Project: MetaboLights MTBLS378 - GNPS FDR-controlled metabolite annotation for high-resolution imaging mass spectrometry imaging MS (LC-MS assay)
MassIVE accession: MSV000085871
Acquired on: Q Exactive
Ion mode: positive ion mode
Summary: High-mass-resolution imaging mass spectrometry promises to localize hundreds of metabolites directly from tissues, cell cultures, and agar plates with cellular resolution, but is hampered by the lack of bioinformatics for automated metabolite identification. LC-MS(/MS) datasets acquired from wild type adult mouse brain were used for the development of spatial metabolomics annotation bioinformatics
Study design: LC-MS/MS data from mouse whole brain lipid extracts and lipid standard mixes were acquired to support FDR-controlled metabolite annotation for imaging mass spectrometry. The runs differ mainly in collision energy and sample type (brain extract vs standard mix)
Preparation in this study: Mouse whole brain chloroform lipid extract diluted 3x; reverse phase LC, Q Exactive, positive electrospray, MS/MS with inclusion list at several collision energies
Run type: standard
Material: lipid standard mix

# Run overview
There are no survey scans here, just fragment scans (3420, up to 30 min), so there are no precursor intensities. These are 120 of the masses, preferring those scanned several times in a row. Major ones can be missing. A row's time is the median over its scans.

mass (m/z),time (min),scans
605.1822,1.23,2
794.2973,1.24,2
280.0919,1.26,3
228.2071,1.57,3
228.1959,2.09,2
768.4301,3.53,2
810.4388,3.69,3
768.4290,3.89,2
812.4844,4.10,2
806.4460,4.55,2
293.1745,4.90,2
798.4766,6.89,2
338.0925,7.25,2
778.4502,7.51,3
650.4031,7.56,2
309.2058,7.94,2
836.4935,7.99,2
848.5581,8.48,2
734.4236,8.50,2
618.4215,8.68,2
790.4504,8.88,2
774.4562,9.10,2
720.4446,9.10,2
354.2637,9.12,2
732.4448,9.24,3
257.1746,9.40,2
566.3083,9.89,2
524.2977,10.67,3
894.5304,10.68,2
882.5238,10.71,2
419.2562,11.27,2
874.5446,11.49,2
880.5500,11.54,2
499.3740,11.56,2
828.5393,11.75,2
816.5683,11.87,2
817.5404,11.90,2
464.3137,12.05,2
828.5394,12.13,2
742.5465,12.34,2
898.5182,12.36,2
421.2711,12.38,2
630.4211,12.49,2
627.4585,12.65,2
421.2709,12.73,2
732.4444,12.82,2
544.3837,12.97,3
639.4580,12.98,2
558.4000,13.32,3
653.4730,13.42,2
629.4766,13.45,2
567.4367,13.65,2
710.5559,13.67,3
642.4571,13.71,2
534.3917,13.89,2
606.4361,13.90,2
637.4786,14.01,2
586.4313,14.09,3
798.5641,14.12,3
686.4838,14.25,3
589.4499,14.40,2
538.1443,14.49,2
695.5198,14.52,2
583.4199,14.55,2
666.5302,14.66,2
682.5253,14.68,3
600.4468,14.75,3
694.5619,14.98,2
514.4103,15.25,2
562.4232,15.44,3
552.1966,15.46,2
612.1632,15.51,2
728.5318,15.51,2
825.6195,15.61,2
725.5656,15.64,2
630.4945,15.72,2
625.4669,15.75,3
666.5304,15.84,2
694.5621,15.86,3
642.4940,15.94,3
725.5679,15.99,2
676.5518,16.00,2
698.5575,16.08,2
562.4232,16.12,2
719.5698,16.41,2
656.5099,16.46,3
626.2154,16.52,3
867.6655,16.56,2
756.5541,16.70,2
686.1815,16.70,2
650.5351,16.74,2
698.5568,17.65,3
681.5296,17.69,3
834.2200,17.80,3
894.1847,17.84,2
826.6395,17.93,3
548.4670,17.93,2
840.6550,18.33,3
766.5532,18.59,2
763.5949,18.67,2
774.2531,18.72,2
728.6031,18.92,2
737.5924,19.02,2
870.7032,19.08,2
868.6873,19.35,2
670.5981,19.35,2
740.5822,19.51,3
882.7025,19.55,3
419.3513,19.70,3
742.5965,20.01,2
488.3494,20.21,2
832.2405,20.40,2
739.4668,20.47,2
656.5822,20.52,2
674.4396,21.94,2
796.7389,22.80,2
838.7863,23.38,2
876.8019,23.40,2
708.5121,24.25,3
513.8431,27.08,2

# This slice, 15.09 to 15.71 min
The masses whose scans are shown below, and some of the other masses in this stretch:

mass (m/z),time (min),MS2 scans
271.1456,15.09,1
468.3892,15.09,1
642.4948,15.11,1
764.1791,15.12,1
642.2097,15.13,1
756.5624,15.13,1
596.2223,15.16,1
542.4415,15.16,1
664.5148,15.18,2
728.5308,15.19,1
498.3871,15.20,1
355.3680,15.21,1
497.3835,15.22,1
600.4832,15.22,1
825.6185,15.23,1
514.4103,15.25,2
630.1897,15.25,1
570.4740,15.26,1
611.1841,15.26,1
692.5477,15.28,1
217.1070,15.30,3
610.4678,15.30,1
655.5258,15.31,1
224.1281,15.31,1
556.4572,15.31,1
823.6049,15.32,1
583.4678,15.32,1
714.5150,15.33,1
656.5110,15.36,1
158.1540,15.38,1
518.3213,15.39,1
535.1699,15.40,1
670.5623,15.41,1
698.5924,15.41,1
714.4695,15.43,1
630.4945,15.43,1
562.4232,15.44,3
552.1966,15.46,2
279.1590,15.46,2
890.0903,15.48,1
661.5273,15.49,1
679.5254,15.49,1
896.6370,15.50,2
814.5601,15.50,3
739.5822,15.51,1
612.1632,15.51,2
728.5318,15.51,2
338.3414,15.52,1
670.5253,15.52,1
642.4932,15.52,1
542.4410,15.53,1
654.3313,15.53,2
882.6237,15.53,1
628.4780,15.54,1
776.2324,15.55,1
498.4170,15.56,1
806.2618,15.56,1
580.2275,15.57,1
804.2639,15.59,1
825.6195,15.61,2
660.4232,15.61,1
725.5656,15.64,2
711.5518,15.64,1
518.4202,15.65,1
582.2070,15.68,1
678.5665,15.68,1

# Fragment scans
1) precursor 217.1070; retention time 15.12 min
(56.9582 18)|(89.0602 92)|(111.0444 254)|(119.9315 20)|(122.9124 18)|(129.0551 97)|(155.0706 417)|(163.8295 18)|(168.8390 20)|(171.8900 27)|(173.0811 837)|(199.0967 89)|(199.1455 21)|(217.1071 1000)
Tentatively Lactone G (AA-DEG), O=C1CCCCC(=O)OCCOCCO1 or a related isomer (C10H16O5, [M+H]+).
Chance of each structure: Lactone G (AA-DEG), O=C1CCCCC(=O)OCCOCCO1 as [M+H]+: 0.32; bis(2-hydroxyethyl) hexanedioate, O=C(CCCCC(=O)OCCO)OCCO as [M+H-H2O]+: 0.07; 6-[2-(2-hydroxyethoxy)ethoxy]-6-oxohexanoic acid, O=C(O)CCCCC(=O)OCCOCCO as [M+H-H2O]+: 0.06; not listed: 0.55
Peak assignments: 217.1071: precursor; 199.0967: C10H15O4+ (loss of H2O); 173.0811: C8H13O4+ (loss of C2H4O); 155.0706: C8H11O3+ (loss of C2H6O2); 129.0551: C6H9O3+ (loss of C4H8O2); 111.0444: C6H7O2+ (loss of C4H10O3); 89.0602: C4H9O2+ (loss of C6H8O3)

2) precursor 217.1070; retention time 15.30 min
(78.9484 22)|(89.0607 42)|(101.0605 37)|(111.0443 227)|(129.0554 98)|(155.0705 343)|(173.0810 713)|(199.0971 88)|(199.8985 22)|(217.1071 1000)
Likely formula C10H16O5 ([M+H]+, ion C10H17O5+). A better scan would help confirm this.
Chance of each structure for C10H16O5 [M+H]+: Lactone G (AA-DEG), O=C1CCCCC(=O)OCCOCCO1: 0.45; not listed: 0.55
Peak assignments: 217.1071: precursor; 199.0971: C10H15O4+ (loss of H2O); 173.0810: C8H13O4+ (loss of C2H4O); 155.0705: C8H11O3+ (loss of C2H6O2); 129.0554: C6H9O3+ (loss of C4H8O2); 111.0443: C6H7O2+ (loss of C4H10O3); 101.0605: C5H9O2+ (loss of C5H8O3); 89.0607: C4H9O2+ (loss of C6H8O3)

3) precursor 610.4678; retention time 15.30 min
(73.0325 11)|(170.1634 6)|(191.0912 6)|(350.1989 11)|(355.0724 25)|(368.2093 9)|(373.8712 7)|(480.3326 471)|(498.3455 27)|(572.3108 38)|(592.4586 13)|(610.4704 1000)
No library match. Candidate ion formulas, none certain: C35H64NO7+, score 0.61. Top candidate: [M+H]+ of C35H63NO7. Assuming C35H64NO7+: peaks explained: 498.3455 C27H48NO7+, 480.3326 C27H46NO6+.

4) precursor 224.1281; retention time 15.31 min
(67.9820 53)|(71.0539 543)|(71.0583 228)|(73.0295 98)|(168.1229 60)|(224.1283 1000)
Tentative composition C12H18NO3+. A better scan would help confirm this.

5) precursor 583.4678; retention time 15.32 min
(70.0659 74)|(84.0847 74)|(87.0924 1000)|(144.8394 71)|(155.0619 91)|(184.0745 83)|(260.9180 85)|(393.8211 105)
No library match. No confident formula. Low-mass fragments fit 87.0924 C4H11N2+, 70.0659 C4H8N+.

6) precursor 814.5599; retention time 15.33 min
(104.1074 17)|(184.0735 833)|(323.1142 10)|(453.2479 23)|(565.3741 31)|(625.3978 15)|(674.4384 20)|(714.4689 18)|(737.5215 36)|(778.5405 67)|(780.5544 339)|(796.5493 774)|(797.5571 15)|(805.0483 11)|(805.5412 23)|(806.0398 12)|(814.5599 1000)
Tentative composition C44H81NO10P+.
Peak assignments: 814.5599: precursor; 796.5493: C44H79NO9P+ (loss of H2O); 778.5405: C44H77NO8P+ (loss of 2 H2O)

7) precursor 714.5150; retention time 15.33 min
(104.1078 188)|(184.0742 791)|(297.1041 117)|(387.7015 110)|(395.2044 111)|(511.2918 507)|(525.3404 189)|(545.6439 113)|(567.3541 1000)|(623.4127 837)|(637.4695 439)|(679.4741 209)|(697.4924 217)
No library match. No confident formula. Precursor loses H2O + NH3 to 679.4741. Low-mass fragments fit 104.1078 C5H14NO+. Possible markers: 104.1078 (choline).

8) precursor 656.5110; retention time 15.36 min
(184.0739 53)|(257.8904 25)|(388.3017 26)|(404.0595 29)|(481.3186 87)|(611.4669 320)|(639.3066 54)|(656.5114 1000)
Tentative composition C37H70NO8+. A better scan would help confirm this.

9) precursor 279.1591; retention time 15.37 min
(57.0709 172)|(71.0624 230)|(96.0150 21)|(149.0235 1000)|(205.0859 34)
Likely formula C16H22O4 ([M+H]+, ion C16H23O4+). A better scan would help confirm this.
Peak assignments: 149.0235: C8H5O3+ (loss of C8H18O); 57.0709: C4H9+

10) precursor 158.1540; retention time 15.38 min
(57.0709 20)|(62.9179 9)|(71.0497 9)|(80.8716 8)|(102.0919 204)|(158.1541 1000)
Tentative composition C9H20NO+.
Peak assignments: 158.1541: precursor; 102.0919: C5H12NO+ (loss of C4H8); 71.0497: C4H7O+ (loss of C5H13N); 57.0709: C4H9+ (loss of C5H11NO)

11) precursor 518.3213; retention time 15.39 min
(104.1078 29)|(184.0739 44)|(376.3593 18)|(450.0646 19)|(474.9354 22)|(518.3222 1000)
Tentative composition C24H50NNaO7P+. Another ion of the same compound would help confirm this.
Peak assignments: 518.3222: precursor; 104.1078: C5H14NO+

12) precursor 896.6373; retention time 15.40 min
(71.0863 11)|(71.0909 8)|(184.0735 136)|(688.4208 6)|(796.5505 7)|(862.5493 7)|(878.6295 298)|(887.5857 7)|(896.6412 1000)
Likely formula C50H90NO10P ([M+H]+, ion C50H91NO10P+). Likely class: Glycerophospholipids. A better scan would help confirm this.
Peak assignments: 896.6412: precursor; 878.6295: C50H89NO9P+ (loss of H2O)

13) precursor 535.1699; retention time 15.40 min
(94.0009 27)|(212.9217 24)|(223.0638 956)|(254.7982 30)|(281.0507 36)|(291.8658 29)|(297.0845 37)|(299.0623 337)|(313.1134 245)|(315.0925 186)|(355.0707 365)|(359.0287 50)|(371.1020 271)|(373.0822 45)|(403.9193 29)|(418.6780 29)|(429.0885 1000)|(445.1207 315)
Reads as siloxane background ion.

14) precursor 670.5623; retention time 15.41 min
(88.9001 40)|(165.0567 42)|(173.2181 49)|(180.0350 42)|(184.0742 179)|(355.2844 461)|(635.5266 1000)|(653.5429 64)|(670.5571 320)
Tentative composition C39H76NO7+.
Peak assignments: 670.5571: precursor; 635.5266: C39H71O6+ (loss of H2O + NH3); 355.2844: C21H39O4+

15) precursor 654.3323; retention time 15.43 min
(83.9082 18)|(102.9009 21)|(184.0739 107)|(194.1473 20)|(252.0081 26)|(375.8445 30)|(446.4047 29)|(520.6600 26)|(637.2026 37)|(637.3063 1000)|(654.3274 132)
Likely formula C33H50O8P2 ([M+NH4]+, ion C33H54NO8P2+). A better scan would help confirm this.
Chance of each structure for C33H50O8P2 [M+NH4]+: CC(C)(C)c1ccc(OP2(=O)OCC3(CO2)COP(=O)(Oc2ccc(C(C)(C)C)cc2C(C)(C)C)OC3)c(C(C)(C)C)c1: 0.28; CC(C)(C)c1cccc(C(C)(C)C)c1OP1(=O)OCC2(CO1)COP(=O)(Oc1c(C(C)(C)C)cccc1C(C)(C)C)OC2 (in silico): 0.03; not listed: 0.69
Peak assignments: 654.3274: precursor; 637.3063: C33H51O8P2+ (loss of NH3)

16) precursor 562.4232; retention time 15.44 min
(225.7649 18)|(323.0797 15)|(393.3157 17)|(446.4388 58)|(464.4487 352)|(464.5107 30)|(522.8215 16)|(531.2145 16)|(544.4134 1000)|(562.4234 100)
Tentative composition C30H61NO6P+. A better scan would help confirm this.
Peak assignments: 562.4234: precursor; 544.4134: C30H59NO5P+ (loss of H2O); 464.4487: C30H58NO2+ (loss of H3PO4)

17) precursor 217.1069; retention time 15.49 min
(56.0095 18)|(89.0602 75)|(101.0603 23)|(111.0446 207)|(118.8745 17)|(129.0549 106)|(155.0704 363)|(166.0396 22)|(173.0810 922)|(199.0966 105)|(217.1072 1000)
Tentative composition C10H17O5+. A better scan would help confirm this.
Chance of each structure for C10H16O5 [M+H]+: Lactone G (AA-DEG), O=C1CCCCC(=O)OCCOCCO1: 0.45; not listed: 0.55
Peak assignments: 217.1072: precursor; 199.0966: C10H15O4+ (loss of H2O); 173.0810: C8H13O4+ (loss of C2H4O); 155.0704: C8H11O3+ (loss of C2H6O2); 129.0549: C6H9O3+ (loss of C4H8O2); 111.0446: C6H7O2+ (loss of C4H10O3); 89.0602: C4H9O2+ (loss of C6H8O3)

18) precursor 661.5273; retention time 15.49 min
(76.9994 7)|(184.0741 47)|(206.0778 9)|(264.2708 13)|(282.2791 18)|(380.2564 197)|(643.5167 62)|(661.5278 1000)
Likely formula C36H73N2O6P ([M+H]+, ion C36H74N2O6P+). A better scan would help confirm this.
Peak assignments: 661.5278: precursor; 643.5167: C36H72N2O5P+ (loss of H2O); 380.2564: C18H39NO5P+; 282.2791: C18H36NO+

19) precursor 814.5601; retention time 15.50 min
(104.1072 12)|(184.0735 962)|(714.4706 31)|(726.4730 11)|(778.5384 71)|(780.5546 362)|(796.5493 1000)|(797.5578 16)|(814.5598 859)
Tentative composition C44H81NO10P+. Likely class: Glycerophospholipids.
Peak assignments: 814.5598: precursor; 796.5493: C44H79NO9P+ (loss of H2O); 778.5384: C44H77NO8P+ (loss of 2 H2O)

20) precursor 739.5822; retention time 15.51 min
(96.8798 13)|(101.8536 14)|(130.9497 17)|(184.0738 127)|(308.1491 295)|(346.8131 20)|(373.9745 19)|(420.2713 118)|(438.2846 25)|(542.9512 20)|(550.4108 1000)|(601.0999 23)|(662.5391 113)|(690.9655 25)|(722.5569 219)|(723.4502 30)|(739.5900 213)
Formula only (level 4): C41H76N6O4, [M+Na]+.
Peak assignments: 739.5900: precursor; 722.5569: C41H73N5NaO4+ (loss of NH3); 662.5391: C41H68N5O2+; 550.4108: C31H53N5NaO2+ (loss of C10H23NO2); 420.2713: C20H37N4NaO4+•

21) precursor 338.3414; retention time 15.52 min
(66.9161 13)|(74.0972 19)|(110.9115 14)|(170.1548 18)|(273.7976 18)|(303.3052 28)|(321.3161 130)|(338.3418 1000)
A weak lead: FA 22:1 amide, C22H43NO, [M+H]+. A better scan would help confirm this.
Peak assignments: 338.3418: precursor; 321.3161: C22H41O+ (loss of NH3); 303.3052: C22H39+ (loss of H2O + NH3); 170.1548: C10H20NO+ (loss of C12H24); 74.0972: C4H12N+

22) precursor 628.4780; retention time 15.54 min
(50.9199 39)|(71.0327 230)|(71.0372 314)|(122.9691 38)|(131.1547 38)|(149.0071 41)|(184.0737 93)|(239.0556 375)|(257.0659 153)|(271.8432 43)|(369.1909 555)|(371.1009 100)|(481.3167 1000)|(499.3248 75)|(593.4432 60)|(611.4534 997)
Tentative composition C35H66NO8+. A better scan would help confirm this.
Peak assignments: 611.4534: C35H63O8+ (loss of NH3); 593.4432: C35H61O7+ (loss of H2O + NH3); 257.0659: C11H13O7+; 239.0556: C11H11O6+

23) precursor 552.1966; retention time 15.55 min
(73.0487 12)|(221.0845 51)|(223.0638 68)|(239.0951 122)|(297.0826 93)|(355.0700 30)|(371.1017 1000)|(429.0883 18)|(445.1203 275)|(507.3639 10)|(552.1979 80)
Reads as siloxane background ion. A better scan would help confirm this.

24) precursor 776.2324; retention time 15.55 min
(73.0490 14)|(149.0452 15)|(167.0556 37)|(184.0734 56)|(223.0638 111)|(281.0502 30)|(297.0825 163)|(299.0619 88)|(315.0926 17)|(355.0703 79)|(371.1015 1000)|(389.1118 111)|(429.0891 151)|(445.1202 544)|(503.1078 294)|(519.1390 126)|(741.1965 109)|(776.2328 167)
Reads as siloxane background ion. A better scan would help confirm this.

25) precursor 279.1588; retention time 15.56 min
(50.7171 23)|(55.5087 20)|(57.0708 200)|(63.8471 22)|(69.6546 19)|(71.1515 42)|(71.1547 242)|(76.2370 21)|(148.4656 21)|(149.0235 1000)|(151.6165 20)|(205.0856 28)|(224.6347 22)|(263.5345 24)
Likely formula C16H22O4 ([M+H]+, ion C16H23O4+). Likely class: Benzene and substituted derivatives.
Peak assignments: 149.0235: C8H5O3+ (loss of C8H18O); 57.0708: C4H9+

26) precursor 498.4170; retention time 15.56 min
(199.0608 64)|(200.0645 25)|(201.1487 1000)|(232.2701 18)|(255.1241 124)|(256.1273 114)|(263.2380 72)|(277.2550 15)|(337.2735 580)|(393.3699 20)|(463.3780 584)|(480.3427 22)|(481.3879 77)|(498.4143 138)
diacylglycerol; DG 8:0_18:2; C29H52O5; [M+NH4]+.
Peak assignments: 498.4143: precursor; 481.3879: C29H53O5+ (loss of NH3); 463.3780: C29H51O4+ (loss of H2O + NH3); 337.2735: C21H37O3+ (loss of C8H19NO2); 263.2380: C18H31O+; 255.1241: C13H19O5+; 201.1487: C11H21O3+; 199.0608: C9H11O5+

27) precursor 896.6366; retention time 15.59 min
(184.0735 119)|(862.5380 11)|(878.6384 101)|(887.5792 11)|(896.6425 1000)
Likely formula C50H90NO10P ([M+H]+, ion C50H91NO10P+). Likely class: Glycerophospholipids. A better scan would help confirm this.

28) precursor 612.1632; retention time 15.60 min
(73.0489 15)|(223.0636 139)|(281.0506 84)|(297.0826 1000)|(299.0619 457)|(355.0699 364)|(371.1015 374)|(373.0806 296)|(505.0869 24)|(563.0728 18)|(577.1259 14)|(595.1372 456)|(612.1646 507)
Reads as siloxane background ion.

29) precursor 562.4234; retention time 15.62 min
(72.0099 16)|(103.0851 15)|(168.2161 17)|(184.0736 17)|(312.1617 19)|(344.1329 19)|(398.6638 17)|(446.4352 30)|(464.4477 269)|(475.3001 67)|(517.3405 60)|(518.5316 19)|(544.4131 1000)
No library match. Candidate ion formulas, none certain: C30H61NO6P+, score 0.55; C32H56N3O5+, score 0.40. Top candidate: [M+H]+ of C30H60NO6P. Assuming C30H61NO6P+: assigned product ions: 544.4131 C30H59NO5P+, 464.4477 C30H58NO2+.

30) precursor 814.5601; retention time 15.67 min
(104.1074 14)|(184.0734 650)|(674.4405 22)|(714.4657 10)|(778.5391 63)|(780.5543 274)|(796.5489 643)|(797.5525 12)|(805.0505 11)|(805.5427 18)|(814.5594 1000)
Tentative composition C44H81NO10P+. Likely class: Glycerophospholipids.
Peak assignments: 814.5594: precursor; 796.5489: C44H79NO9P+ (loss of H2O); 778.5391: C44H77NO8P+ (loss of 2 H2O)

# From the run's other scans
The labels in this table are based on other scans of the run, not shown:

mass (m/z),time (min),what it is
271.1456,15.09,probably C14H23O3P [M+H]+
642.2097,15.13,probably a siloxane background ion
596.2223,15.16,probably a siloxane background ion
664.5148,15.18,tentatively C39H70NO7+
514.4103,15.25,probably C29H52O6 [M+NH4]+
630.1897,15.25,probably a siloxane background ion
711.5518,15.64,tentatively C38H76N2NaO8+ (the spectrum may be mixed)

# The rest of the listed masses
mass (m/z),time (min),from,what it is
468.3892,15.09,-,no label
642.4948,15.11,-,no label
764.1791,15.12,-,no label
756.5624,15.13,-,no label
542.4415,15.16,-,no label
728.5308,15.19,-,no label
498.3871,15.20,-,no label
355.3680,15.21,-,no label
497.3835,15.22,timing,probably [M+H]+ of the molecule that gives 514.4103 (C29H52O6)
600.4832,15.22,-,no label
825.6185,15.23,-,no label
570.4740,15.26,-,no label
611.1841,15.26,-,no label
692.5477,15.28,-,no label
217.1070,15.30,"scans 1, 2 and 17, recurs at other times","tentatively Lactone G (AA-DEG) or an isomer, C10H16O5 [M+H]+, usually a lab contaminant (perhaps background, or a peak's tail)"
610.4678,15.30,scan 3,no label
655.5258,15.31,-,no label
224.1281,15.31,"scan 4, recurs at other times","tentatively C12H18NO3+ (perhaps background, or a peak's tail)"
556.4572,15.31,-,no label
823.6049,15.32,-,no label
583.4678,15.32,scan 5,no label
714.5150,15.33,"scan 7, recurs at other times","no label (perhaps background, or a peak's tail)"
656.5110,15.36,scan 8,tentatively C37H70NO8+
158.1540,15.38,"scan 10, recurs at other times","tentatively C9H20NO+ (perhaps background, or a peak's tail)"
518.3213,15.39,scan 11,tentatively C24H50NNaO7P+
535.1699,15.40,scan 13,probably a siloxane background ion
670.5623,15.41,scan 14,tentatively C39H76NO7+
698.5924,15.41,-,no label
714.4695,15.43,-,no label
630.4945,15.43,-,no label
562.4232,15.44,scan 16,tentatively C30H61NO6P+
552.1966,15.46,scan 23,probably a siloxane background ion
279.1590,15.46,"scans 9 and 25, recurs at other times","probably C16H22O4 [M+H]+ (perhaps background, or a peak's tail)"
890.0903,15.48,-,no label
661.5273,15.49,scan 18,probably C36H73N2O6P [M+H]+
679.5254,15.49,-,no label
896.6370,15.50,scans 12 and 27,probably C50H90NO10P [M+H]+
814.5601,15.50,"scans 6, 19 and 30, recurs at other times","tentatively C44H81NO10P+ (perhaps background, or a peak's tail)"
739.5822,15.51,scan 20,probably C41H76N6O4 [M+Na]+
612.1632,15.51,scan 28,probably a siloxane background ion
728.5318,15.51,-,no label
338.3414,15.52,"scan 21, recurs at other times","tentatively FA 22:1 amide, C22H43NO [M+H]+, usually a lab contaminant (perhaps background, or a peak's tail)"
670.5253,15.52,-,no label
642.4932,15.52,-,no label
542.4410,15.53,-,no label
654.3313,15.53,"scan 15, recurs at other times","probably C33H50O8P2 [M+NH4]+ (perhaps background, or a peak's tail)"
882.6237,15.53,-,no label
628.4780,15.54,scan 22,tentatively C35H66NO8+
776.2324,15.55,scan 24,probably a siloxane background ion
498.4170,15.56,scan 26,"DG 8:0_18:2, C29H52O5 [M+NH4]+"
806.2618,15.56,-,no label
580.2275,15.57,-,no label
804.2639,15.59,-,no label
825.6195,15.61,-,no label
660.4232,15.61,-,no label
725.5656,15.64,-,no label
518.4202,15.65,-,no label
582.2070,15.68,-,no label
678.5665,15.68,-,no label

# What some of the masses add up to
- At 15.25 min, 2 masses probably come from one molecule, C29H52O6: 514.4103 [M+NH4]+ and 497.3835 [M+H]+.